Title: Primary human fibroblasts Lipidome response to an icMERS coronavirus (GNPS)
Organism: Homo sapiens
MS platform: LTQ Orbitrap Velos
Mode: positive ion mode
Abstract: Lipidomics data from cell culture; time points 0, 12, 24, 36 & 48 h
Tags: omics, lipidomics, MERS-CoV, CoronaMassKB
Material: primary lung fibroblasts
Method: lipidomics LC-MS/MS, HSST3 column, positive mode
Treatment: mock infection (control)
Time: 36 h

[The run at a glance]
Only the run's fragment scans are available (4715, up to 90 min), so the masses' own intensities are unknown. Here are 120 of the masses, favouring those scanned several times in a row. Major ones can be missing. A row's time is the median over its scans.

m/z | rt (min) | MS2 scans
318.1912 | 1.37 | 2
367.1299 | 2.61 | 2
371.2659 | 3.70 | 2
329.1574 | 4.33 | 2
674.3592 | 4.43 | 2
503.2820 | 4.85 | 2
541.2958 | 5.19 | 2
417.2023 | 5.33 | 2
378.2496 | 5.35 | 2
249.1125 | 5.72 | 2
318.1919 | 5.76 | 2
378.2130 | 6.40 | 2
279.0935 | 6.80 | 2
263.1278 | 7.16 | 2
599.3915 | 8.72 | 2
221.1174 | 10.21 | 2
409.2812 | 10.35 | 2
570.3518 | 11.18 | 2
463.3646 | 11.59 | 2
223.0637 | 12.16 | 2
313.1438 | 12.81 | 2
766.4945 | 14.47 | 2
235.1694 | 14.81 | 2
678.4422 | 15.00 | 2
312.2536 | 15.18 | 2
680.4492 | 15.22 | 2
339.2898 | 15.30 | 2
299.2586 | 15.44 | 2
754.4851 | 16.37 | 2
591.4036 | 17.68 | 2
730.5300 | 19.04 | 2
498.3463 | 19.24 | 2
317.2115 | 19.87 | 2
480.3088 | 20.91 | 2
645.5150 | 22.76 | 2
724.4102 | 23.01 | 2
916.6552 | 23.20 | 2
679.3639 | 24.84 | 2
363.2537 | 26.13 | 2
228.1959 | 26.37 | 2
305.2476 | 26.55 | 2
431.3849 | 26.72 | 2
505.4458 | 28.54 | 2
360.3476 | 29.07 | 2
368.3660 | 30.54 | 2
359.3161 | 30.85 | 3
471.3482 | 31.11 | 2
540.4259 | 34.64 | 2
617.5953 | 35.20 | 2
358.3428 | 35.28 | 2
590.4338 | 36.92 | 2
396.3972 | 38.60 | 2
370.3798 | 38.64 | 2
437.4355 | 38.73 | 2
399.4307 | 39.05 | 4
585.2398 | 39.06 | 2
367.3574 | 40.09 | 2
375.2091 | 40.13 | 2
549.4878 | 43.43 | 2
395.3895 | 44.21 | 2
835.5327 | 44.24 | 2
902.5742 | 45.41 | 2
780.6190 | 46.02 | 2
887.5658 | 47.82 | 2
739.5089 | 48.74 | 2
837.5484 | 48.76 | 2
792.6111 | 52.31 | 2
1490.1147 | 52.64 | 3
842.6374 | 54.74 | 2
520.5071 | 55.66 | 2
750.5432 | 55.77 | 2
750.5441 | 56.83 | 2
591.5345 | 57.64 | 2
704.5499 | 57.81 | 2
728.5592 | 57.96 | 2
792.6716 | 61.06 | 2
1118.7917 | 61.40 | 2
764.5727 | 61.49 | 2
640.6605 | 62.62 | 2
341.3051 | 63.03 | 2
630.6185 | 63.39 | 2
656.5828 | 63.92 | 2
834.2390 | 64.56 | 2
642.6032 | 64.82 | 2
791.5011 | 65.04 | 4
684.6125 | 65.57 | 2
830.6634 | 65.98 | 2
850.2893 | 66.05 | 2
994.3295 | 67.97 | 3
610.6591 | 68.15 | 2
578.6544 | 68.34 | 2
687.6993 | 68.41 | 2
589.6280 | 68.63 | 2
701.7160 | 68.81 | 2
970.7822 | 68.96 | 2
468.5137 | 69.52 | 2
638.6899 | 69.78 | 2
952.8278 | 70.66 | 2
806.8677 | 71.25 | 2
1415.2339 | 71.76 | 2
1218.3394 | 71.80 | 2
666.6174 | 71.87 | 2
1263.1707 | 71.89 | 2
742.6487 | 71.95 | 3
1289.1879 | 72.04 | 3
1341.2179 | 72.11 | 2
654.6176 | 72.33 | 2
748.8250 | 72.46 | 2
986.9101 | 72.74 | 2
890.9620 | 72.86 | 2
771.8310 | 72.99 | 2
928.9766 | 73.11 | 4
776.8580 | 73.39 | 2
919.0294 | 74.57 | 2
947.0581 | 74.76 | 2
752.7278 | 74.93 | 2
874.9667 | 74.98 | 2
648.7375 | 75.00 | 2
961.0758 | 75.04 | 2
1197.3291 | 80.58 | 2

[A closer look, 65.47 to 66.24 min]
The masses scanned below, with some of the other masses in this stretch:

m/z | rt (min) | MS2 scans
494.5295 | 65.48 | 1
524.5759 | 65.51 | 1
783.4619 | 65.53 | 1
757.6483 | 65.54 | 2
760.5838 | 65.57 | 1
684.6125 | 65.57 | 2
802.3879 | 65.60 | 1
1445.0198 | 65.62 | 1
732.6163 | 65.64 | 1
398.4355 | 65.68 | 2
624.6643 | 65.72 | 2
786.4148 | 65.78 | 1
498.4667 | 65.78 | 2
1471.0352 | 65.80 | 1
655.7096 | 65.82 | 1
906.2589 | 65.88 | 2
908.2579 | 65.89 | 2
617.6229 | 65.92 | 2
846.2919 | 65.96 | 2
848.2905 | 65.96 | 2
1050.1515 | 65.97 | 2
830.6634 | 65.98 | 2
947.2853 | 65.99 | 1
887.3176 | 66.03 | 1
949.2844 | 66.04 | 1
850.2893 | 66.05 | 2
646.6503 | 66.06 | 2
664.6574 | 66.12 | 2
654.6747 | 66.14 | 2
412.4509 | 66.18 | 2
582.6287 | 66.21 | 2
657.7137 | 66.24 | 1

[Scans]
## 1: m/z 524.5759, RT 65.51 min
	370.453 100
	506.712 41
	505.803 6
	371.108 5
Best ion formula, uncertain: C35H74NO+. A better scan would help confirm this.

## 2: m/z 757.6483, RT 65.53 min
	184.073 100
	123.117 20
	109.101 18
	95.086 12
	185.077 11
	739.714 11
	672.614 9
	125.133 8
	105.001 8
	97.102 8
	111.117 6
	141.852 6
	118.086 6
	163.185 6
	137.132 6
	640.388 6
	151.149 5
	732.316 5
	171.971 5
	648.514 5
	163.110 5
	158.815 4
Low-mass fragments fit 137.132 C10H17+, 125.133 C9H17+, 123.117 C9H15+, 118.086 C5H12NO2+, 111.117 C8H15+, 109.101 C8H13+, 97.102 C7H13+, 95.086 C7H11+.

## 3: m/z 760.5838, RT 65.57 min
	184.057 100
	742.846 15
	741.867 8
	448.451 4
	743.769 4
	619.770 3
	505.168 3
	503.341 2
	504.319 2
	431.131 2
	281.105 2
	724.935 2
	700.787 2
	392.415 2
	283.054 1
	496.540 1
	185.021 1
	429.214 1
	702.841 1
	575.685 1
Composition C42H83NO8P+; not identified further.

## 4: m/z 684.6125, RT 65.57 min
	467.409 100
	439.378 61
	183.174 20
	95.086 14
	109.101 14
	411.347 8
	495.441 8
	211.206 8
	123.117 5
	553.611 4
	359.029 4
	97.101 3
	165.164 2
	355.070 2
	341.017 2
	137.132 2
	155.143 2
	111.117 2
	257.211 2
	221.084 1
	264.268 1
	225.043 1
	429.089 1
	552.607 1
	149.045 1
triacylglycerol; TG 38:0; C41H78O6; [M+NH4]+.
Assigned peaks:
  495.441 C31H59O4+
  467.409 C29H55O4+
  439.378 C27H51O4+
  411.347 C25H47O4+
  211.206 C14H27O+
  183.174 C12H23O+
  123.117 C9H15+
  109.101 C8H13+
  95.086 C7H11+

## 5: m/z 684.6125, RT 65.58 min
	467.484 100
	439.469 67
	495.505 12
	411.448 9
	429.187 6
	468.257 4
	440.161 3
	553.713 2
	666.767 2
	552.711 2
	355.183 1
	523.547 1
Ion C41H82NO6+, likely [M+NH4]+ of C41H78O6; structure open. Class: Glycerolipids. A better scan would help confirm this.
Assigned peaks:
  467.484 C31H63O2+

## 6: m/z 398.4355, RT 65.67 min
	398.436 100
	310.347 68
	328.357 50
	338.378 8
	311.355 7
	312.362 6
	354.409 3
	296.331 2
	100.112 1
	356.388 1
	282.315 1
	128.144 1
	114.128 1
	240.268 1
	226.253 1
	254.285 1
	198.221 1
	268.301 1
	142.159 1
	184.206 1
Composition C26H56NO+; not identified further.
Assigned peaks:
  398.436 C26H56NO+ (precursor)
  338.378 C23H48N+ loss of C3H8O
  328.357 C21H46NO+ loss of C5H10
  312.362 C21H46N+ loss of C5H10O
  310.347 C21H44N+ loss of C5H12O

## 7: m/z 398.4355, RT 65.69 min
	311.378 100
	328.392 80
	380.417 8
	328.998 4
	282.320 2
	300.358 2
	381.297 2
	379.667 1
Best ion formula, uncertain: C26H56NO+. A better scan would help confirm this. Much of the strong signal is not assigned to this ion.

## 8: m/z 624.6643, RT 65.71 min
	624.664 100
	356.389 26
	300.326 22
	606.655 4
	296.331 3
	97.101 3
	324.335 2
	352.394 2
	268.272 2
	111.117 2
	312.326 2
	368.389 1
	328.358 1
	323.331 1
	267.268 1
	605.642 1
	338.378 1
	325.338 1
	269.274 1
Formula only (level 4): C41H85NO2, [M+H]+.
Assigned peaks:
  624.664 C41H86NO2+ (precursor)
  606.655 C41H84NO+ loss of H2O
  368.389 C24H50NO+
  356.389 C23H50NO+
  352.394 C24H50N+
  328.358 C21H46NO+
  323.331 C22H43O+
  312.326 C20H42NO+
  300.326 C19H42NO+
  296.331 C20H42N+
  267.268 C18H35O+
  111.117 C8H15+
  97.101 C7H13+

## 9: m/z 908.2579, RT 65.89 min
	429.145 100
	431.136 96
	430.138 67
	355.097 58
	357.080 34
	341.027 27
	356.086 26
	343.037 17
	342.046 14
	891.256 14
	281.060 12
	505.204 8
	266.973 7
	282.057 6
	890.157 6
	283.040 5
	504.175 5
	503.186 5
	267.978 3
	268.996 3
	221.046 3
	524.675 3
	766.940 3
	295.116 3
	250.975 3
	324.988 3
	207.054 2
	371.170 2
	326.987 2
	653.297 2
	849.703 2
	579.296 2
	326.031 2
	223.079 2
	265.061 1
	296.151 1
Likely siloxane background ion. A better scan would help confirm this.

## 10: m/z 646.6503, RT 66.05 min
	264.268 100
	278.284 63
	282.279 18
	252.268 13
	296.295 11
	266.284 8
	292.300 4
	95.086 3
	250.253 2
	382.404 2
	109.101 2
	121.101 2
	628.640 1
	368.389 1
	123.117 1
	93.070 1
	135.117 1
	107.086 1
ceramide; Cer 43:1;O2; C43H85NO3; [M+H-H2O]+. Sum composition; the individual chains are not resolved.
Assigned peaks:
  296.295 C19H38NO+
  282.279 C18H36NO+
  278.284 C19H36N+
  266.284 C18H36N+
  264.268 C18H34N+
  252.268 C17H34N+

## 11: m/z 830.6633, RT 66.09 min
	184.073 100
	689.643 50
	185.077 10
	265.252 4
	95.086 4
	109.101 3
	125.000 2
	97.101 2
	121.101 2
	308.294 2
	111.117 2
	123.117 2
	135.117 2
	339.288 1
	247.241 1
Composition C47H93NO8P+; not identified further. Class: Glycerophospholipids.
Assigned peaks:
  689.643 C45H85O4+
  184.073 C5H15NO4P+

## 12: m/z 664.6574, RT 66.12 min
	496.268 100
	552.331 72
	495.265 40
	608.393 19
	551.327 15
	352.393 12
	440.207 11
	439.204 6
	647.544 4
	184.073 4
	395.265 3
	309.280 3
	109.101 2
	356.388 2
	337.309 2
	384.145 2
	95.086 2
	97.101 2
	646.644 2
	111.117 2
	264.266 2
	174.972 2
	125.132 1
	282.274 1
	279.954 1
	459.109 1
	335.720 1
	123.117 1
Best ion formula, uncertain: C43H86NO3+. Much of the strong signal is not assigned to this ion.

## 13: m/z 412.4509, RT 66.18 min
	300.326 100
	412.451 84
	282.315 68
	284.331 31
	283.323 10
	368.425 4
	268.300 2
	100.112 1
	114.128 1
Ion C27H58NO+, likely [M]+ of C27H58NO; structure open. Class: Organonitrogen compounds.
Assigned peaks:
  412.451 C27H58NO+ (precursor)
  300.326 C19H42NO+
  284.331 C19H42N+
  282.315 C19H40N+

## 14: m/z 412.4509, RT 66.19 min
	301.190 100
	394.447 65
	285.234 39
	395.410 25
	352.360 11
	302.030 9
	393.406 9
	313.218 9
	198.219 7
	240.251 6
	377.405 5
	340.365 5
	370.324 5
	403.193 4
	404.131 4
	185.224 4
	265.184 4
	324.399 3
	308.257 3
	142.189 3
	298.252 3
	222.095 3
Composition C27H58NO+; not identified further. A better scan would help confirm this. Much of the strong signal is not assigned to this ion.

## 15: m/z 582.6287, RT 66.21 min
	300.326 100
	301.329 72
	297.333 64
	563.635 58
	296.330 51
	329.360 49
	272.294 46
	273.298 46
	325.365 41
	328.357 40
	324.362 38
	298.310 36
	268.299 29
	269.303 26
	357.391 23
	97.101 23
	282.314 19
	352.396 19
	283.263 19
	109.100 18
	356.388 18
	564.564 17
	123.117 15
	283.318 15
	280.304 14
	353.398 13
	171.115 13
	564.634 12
Low-mass fragments fit 123.117 C9H15+, 109.100 C8H13+, 97.101 C7H13+.

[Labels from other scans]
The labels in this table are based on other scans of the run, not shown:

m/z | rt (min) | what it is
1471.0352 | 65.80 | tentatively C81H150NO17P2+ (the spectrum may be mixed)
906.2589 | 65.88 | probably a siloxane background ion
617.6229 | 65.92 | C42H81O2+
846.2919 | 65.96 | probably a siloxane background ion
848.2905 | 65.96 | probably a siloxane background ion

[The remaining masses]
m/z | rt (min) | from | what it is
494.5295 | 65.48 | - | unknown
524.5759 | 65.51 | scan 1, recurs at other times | tentatively C35H74NO+ (perhaps background, or a peak's tail)
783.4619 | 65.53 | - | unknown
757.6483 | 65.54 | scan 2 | unknown
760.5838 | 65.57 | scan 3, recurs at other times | probably C42H83NO8P+ (perhaps background, or a peak's tail)
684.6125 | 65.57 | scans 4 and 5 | TG 38:0, C41H78O6 [M+NH4]+
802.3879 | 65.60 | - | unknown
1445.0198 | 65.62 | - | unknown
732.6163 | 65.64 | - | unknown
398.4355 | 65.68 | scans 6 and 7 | C26H56NO+
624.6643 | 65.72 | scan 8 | probably C41H85NO2 [M+H]+
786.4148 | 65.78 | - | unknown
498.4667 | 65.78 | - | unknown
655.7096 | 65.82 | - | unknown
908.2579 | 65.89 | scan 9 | probably a siloxane background ion
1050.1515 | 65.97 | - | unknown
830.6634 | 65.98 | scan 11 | C47H93NO8P+
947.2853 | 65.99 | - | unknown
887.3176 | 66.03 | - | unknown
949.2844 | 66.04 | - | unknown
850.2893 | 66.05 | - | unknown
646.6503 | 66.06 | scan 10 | Cer 43:1;O2, C43H85NO3 [M+H-H2O]+
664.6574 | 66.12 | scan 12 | tentatively C43H86NO3+ (the spectrum may be mixed)
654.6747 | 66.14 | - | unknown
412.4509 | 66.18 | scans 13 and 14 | probably C27H58NO [M]+
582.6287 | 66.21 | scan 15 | unknown
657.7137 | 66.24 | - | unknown